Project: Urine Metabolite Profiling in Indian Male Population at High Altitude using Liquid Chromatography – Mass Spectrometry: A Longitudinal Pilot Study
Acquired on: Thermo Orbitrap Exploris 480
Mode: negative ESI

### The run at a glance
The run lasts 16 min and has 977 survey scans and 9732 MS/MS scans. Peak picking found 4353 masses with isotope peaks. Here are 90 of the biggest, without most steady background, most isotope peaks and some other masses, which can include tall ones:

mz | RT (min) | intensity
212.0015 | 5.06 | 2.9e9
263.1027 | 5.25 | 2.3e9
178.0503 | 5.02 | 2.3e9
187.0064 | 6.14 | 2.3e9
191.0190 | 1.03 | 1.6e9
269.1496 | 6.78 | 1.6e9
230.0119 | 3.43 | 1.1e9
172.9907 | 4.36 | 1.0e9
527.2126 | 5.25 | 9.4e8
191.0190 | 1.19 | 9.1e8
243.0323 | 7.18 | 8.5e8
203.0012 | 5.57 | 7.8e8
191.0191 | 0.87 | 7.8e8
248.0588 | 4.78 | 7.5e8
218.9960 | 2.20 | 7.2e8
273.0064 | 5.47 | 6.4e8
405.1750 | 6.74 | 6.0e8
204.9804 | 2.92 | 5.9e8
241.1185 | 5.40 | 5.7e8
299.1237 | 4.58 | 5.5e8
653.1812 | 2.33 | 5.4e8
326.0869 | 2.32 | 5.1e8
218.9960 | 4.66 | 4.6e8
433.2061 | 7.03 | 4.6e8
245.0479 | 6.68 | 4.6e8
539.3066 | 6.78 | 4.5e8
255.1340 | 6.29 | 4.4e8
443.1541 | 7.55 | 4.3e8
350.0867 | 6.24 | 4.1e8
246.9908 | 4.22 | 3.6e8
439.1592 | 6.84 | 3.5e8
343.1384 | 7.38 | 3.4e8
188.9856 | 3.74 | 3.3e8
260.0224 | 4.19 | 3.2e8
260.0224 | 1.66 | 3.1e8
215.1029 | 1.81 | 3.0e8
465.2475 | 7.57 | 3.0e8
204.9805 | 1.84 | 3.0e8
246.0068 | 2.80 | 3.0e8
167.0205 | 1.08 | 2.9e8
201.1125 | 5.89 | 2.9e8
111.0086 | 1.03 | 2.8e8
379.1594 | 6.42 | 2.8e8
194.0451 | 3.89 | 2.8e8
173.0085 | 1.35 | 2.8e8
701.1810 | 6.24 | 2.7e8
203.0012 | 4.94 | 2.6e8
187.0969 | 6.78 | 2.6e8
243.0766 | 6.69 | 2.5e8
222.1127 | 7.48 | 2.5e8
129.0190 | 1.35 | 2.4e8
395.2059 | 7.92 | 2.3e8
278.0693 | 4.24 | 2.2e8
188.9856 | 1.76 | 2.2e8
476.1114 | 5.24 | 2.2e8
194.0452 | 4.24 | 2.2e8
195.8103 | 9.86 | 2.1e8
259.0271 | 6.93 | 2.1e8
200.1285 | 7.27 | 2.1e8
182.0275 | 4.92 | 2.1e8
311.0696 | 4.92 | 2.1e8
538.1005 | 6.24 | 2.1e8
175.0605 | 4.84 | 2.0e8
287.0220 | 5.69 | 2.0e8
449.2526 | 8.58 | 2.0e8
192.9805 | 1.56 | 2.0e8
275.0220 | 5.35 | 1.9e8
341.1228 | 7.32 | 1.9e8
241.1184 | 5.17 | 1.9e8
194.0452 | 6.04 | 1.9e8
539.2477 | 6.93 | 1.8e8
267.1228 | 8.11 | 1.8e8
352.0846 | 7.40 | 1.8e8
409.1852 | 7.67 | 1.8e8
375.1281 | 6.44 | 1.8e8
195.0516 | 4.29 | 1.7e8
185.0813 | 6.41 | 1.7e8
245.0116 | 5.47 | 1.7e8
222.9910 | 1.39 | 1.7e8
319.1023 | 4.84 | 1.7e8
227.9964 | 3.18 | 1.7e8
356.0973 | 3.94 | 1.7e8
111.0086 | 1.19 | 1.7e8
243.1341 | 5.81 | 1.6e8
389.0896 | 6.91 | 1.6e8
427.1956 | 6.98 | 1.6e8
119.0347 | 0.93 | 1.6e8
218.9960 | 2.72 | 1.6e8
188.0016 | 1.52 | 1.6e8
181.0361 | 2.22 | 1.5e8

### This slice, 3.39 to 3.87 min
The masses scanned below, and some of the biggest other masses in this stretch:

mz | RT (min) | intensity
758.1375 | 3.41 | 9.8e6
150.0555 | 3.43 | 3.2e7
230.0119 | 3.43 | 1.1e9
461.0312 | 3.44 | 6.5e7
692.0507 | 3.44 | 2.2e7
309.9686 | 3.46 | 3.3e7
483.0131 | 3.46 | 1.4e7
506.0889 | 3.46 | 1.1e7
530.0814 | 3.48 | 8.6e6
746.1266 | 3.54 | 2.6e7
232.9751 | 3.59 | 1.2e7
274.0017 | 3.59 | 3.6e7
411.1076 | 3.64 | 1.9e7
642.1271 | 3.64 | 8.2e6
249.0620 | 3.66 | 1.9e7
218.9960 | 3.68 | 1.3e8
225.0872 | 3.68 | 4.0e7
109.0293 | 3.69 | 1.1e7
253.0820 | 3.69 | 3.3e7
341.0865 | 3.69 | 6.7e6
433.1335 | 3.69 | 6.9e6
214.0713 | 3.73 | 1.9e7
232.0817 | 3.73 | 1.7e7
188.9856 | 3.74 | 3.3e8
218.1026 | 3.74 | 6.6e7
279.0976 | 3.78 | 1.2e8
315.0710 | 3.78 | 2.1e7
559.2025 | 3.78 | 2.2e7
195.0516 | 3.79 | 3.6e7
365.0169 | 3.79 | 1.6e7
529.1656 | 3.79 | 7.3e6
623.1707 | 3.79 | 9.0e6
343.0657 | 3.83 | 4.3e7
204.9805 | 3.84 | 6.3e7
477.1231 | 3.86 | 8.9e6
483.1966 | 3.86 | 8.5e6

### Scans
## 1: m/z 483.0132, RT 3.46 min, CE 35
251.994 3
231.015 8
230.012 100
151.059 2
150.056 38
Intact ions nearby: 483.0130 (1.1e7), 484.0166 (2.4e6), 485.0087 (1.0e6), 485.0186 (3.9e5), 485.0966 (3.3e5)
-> Ion formula C16H16N2NaO10S2-; adduct and structure open. This ion alone may not settle the call.
Assigned peaks: 230.012 C8H8NO5S-; 150.056 C8H8NO2-

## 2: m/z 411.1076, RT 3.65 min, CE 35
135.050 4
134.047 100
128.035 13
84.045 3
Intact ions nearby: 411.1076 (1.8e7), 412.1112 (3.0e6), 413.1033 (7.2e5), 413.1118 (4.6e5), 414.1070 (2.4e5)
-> C15H19N6O6S-; most likely C15H20N6O6S as [M-H]-. No structure assigned. Likely class: 5'-deoxyribonucleosides.
Assigned peaks: 134.047 C5H4N5-; 128.035 C5H6NO3-

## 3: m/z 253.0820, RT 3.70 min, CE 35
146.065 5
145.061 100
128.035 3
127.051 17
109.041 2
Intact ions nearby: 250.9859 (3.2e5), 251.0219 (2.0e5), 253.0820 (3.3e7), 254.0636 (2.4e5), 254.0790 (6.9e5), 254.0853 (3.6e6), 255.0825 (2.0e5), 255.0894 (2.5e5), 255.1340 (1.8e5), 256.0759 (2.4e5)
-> C11H13N2O5-; most likely C11H14N2O5 as [M-H]-. No structure assigned. Likely class: Carboxylic acids and derivatives.
Assigned peaks: 145.061 C5H9N2O3-; 127.051 C5H7N2O2-
Structure candidates for C11H14N2O5 [M-H]-, most likely first: 16% 5-amino-2-[[2-(furan-2-yl)acetyl]amino]-5-oxopentanoic acid, NC(=O)CCC(NC(=O)Cc1ccco1)C(=O)O (in silico); 3% NC(CCC(=O)NC1CC(=O)C=CC1=O)C(=O)O (in silico); 81% none of these

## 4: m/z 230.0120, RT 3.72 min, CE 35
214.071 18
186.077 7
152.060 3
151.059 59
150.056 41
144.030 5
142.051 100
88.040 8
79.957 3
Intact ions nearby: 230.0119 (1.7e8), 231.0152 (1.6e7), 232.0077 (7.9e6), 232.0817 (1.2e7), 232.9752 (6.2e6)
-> Tentatively Paracetamol sulfate, CC(=O)Nc1ccc(OS(=O)(=O)O)cc1 (C8H9NO5S, [M-H]-). Likely class: Organic sulfuric acids and derivatives.
Assigned peaks: 150.056 C8H8NO2-; 144.030 C5H6NO4-; 142.051 C6H8NO3-
Structure candidates for C8H9NO5S [M-H]-, most likely first: 65% Paracetamol sulfate, CC(=O)Nc1ccc(OS(=O)(=O)O)cc1; 7% Benzeneacetamide-4-O-sulphate, NC(=O)Cc1ccc(OS(=O)(=O)O)cc1; 4% 2-Hydroxyacetanilide sulfate, CC(=O)Nc1ccccc1OS(=O)(=O)O; 4% Captan SO3, O=C1N=C(OS(=O)(=O)O)C2CC=CCC12; 20% none of these

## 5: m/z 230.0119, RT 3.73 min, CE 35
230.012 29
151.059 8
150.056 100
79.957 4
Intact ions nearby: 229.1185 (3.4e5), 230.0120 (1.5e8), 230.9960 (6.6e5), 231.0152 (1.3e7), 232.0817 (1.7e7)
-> [M-H]- of C8H9NO5S, probably Paracetamol sulfate, CC(=O)Nc1ccc(OS(=O)(=O)O)cc1.
Assigned peaks: 230.012 C8H8NO5S- (precursor); 150.056 C8H8NO2-
Structure candidates for C8H9NO5S [M-H]-, most likely first: 86% Paracetamol sulfate, CC(=O)Nc1ccc(OS(=O)(=O)O)cc1; 14% none of these

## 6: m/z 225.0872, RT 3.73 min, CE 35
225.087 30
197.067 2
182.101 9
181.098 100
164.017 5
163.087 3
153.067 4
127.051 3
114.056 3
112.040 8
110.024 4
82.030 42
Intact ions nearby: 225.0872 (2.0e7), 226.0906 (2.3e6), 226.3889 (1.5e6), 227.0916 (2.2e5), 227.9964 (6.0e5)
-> Likely PyroGlu-Pro, O=C1CCC(C(=O)N2CCCC2C(=O)O)N1 or a close isomer (C10H14N2O4, [M-H]-). Likely class: Carboxylic acids and derivatives.
Assigned peaks: 225.087 C10H13N2O4- (precursor); 181.098 C9H13N2O2-; 153.067 C7H9N2O2-; 112.040 C5H6NO2-; 82.030 C4H4NO-

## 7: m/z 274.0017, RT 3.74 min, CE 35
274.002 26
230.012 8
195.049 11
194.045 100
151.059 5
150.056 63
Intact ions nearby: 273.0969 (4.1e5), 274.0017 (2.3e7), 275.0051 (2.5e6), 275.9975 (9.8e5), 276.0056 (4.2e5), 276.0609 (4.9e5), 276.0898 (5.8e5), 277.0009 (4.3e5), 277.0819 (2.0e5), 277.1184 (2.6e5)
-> Likely 4-Hydroxyhippuric acid sulfate, O=C(O)CNC(=O)c1cccc(OS(=O)(=O)O)c1 or a close isomer (C9H9NO7S, [M-H]-). Likely class: Carboxylic acids and derivatives.
Assigned peaks: 274.002 C9H8NO7S- (precursor); 230.012 C8H8NO5S-; 194.045 C9H8NO4-; 150.056 C8H8NO2-
Structure candidates for C9H9NO7S [M-H]-, most likely first: 47% 4-Hydroxyhippuric acid sulfate, O=C(O)CNC(=O)c1cccc(OS(=O)(=O)O)c1; 53% none of these

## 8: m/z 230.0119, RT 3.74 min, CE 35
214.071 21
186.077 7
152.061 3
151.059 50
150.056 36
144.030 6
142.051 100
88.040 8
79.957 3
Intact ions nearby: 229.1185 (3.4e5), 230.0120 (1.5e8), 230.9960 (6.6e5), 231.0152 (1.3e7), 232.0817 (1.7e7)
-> Tentatively Paracetamol sulfate, CC(=O)Nc1ccc(OS(=O)(=O)O)cc1 (C8H9NO5S, [M-H]-). Likely class: Organic sulfuric acids and derivatives.
Assigned peaks: 150.056 C8H8NO2-; 144.030 C5H6NO4-; 142.051 C6H8NO3-
Structure candidates for C8H9NO5S [M-H]-, most likely first: 65% Paracetamol sulfate, CC(=O)Nc1ccc(OS(=O)(=O)O)cc1; 7% Benzeneacetamide-4-O-sulphate, NC(=O)Cc1ccc(OS(=O)(=O)O)cc1; 4% 2-Hydroxyacetanilide sulfate, CC(=O)Nc1ccccc1OS(=O)(=O)O; 4% Captan SO3, O=C1N=C(OS(=O)(=O)O)C2CC=CCC12; 20% none of these

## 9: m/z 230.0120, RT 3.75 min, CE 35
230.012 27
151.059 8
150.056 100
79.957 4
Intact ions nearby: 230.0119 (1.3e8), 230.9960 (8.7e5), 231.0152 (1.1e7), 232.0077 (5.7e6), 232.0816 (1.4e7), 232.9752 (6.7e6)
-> [M-H]- of C8H9NO5S, probably Paracetamol sulfate, CC(=O)Nc1ccc(OS(=O)(=O)O)cc1.
Assigned peaks: 230.012 C8H8NO5S- (precursor); 150.056 C8H8NO2-
Structure candidates for C8H9NO5S [M-H]-, most likely first: 86% Paracetamol sulfate, CC(=O)Nc1ccc(OS(=O)(=O)O)cc1; 14% none of these

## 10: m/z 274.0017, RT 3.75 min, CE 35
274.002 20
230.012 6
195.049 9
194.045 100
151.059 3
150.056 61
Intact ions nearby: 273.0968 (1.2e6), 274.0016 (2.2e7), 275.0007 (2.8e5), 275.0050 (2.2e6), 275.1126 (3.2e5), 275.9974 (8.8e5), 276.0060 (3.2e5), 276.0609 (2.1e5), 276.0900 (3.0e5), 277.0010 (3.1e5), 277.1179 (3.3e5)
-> Likely 4-Hydroxyhippuric acid sulfate, O=C(O)CNC(=O)c1cccc(OS(=O)(=O)O)c1 or a close isomer (C9H9NO7S, [M-H]-). Likely class: Carboxylic acids and derivatives.
Assigned peaks: 274.002 C9H8NO7S- (precursor); 230.012 C8H8NO5S-; 194.045 C9H8NO4-; 150.056 C8H8NO2-
Structure candidates for C9H9NO7S [M-H]-, most likely first: 47% 4-Hydroxyhippuric acid sulfate, O=C(O)CNC(=O)c1cccc(OS(=O)(=O)O)c1; 53% none of these

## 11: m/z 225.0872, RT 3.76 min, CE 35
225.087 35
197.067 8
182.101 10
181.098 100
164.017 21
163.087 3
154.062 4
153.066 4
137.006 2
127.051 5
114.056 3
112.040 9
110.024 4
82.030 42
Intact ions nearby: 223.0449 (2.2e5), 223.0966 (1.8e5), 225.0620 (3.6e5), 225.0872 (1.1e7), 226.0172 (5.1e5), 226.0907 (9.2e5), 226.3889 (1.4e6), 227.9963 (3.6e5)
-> Likely PyroGlu-Pro, O=C1CCC(C(=O)N2CCCC2C(=O)O)N1 or a close isomer (C10H14N2O4, [M-H]-). Likely class: Carboxylic acids and derivatives.
Assigned peaks: 225.087 C10H13N2O4- (precursor); 181.098 C9H13N2O2-; 127.051 C5H7N2O2-; 112.040 C5H6NO2-; 82.030 C4H4NO-

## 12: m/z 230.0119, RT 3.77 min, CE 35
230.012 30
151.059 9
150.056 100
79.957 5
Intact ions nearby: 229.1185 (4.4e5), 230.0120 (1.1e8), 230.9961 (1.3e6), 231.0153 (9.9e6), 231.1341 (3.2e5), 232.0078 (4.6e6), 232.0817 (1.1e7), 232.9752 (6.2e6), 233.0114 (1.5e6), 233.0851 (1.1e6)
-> [M-H]- of C8H9NO5S, probably Paracetamol sulfate, CC(=O)Nc1ccc(OS(=O)(=O)O)cc1.
Assigned peaks: 230.012 C8H8NO5S- (precursor); 150.056 C8H8NO2-
Structure candidates for C8H9NO5S [M-H]-, most likely first: 86% Paracetamol sulfate, CC(=O)Nc1ccc(OS(=O)(=O)O)cc1; 14% none of these

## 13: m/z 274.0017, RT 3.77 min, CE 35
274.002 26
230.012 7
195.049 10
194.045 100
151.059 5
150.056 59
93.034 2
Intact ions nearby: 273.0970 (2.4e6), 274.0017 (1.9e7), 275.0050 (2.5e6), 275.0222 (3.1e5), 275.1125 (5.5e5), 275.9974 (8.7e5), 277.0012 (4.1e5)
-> Likely 4-Hydroxyhippuric acid sulfate, O=C(O)CNC(=O)c1cccc(OS(=O)(=O)O)c1 or a close isomer (C9H9NO7S, [M-H]-). Likely class: Carboxylic acids and derivatives.
Assigned peaks: 274.002 C9H8NO7S- (precursor); 230.012 C8H8NO5S-; 194.045 C9H8NO4-; 150.056 C8H8NO2-
Structure candidates for C9H9NO7S [M-H]-, most likely first: 47% 4-Hydroxyhippuric acid sulfate, O=C(O)CNC(=O)c1cccc(OS(=O)(=O)O)c1; 53% none of these

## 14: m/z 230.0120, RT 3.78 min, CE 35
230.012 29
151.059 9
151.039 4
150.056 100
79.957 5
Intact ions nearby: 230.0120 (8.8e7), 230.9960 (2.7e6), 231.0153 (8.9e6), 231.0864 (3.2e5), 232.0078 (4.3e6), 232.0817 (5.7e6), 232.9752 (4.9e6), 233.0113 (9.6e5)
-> [M-H]- of C8H9NO5S, probably Paracetamol sulfate, CC(=O)Nc1ccc(OS(=O)(=O)O)cc1.
Assigned peaks: 230.012 C8H8NO5S- (precursor); 150.056 C8H8NO2-
Structure candidates for C8H9NO5S [M-H]-, most likely first: 86% Paracetamol sulfate, CC(=O)Nc1ccc(OS(=O)(=O)O)cc1; 14% none of these

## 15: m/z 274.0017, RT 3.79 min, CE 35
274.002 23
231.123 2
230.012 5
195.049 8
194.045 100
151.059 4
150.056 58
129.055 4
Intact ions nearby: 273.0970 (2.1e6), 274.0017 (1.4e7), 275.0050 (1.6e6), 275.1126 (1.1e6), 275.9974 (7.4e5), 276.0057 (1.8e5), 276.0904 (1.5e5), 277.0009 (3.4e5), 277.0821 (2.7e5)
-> Likely 4-Hydroxyhippuric acid sulfate, O=C(O)CNC(=O)c1cccc(OS(=O)(=O)O)c1 or a close isomer (C9H9NO7S, [M-H]-). Likely class: Carboxylic acids and derivatives.
Assigned peaks: 274.002 C9H8NO7S- (precursor); 230.012 C8H8NO5S-; 194.045 C9H8NO4-; 150.056 C8H8NO2-
Structure candidates for C9H9NO7S [M-H]-, most likely first: 47% 4-Hydroxyhippuric acid sulfate, O=C(O)CNC(=O)c1cccc(OS(=O)(=O)O)c1; 53% none of these

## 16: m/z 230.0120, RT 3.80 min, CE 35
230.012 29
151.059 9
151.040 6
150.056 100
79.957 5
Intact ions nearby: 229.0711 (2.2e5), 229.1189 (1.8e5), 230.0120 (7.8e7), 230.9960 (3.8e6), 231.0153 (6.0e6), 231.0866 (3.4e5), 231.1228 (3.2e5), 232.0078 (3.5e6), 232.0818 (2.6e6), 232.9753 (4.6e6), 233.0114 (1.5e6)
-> [M-H]- of C8H9NO5S, probably Paracetamol sulfate, CC(=O)Nc1ccc(OS(=O)(=O)O)cc1.
Assigned peaks: 230.012 C8H8NO5S- (precursor); 151.040 C8H7O3-; 150.056 C8H8NO2-
Structure candidates for C8H9NO5S [M-H]-, most likely first: 86% Paracetamol sulfate, CC(=O)Nc1ccc(OS(=O)(=O)O)cc1; 14% none of these

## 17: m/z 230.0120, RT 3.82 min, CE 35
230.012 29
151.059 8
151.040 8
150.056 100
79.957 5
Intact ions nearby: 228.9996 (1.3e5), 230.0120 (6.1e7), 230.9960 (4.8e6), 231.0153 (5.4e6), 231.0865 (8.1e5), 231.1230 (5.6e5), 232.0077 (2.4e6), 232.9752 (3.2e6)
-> [M-H]- of C8H9NO5S, probably Paracetamol sulfate, CC(=O)Nc1ccc(OS(=O)(=O)O)cc1.
Assigned peaks: 230.012 C8H8NO5S- (precursor); 151.040 C8H7O3-; 150.056 C8H8NO2-
Structure candidates for C8H9NO5S [M-H]-, most likely first: 86% Paracetamol sulfate, CC(=O)Nc1ccc(OS(=O)(=O)O)cc1; 14% none of these

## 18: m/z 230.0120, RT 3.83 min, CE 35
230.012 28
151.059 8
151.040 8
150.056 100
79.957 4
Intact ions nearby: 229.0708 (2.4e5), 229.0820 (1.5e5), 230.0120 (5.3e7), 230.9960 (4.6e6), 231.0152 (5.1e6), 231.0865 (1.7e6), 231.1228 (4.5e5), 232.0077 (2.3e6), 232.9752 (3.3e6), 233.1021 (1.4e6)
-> [M-H]- of C8H9NO5S, probably Paracetamol sulfate, CC(=O)Nc1ccc(OS(=O)(=O)O)cc1.
Assigned peaks: 230.012 C8H8NO5S- (precursor); 151.040 C8H7O3-; 150.056 C8H8NO2-
Structure candidates for C8H9NO5S [M-H]-, most likely first: 86% Paracetamol sulfate, CC(=O)Nc1ccc(OS(=O)(=O)O)cc1; 14% none of these

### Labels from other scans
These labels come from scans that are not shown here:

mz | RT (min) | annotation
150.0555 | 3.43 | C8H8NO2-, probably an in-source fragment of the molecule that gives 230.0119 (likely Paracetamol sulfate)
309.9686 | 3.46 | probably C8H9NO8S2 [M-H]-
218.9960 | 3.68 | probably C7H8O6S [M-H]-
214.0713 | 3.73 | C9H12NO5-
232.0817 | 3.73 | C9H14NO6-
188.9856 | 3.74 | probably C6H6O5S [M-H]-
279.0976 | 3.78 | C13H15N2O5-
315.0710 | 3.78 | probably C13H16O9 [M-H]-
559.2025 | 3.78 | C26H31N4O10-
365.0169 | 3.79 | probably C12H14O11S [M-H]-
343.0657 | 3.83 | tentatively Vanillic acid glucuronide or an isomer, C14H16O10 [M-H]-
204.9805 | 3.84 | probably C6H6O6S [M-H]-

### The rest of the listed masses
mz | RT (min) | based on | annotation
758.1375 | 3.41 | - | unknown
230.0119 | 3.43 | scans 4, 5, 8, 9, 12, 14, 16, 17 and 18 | likely Paracetamol sulfate, C8H9NO5S [M-H]-
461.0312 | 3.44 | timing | probably [2M-H]- of the molecule that gives 230.0119 (likely Paracetamol sulfate)
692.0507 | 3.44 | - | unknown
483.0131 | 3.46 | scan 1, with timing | probably [2M+Na-2H]- of the molecule that gives 230.0119 (likely Paracetamol sulfate)
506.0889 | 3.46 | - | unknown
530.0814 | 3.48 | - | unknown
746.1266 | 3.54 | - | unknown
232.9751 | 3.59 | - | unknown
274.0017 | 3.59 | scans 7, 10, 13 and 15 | likely 4-Hydroxyhippuric acid sulfate or an isomer, C9H9NO7S [M-H]-
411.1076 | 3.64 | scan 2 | probably C15H20N6O6S [M-H]-
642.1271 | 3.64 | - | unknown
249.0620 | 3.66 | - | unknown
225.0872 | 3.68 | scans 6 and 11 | likely PyroGlu-Pro or an isomer, C10H14N2O4 [M-H]-
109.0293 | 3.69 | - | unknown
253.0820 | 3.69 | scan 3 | probably C11H14N2O5 [M-H]-
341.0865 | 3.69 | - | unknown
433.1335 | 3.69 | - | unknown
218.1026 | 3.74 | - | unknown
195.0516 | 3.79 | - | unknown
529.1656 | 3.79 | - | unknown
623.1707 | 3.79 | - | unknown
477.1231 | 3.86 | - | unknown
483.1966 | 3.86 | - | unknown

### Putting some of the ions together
- At 3.43 min, 4 masses probably come from one molecule, likely Paracetamol sulfate (C8H9NO5S): 230.0119 [M-H]-, 461.0312 [2M-H]-, 483.0131 [2M+Na-2H]- and 150.0555 fragment.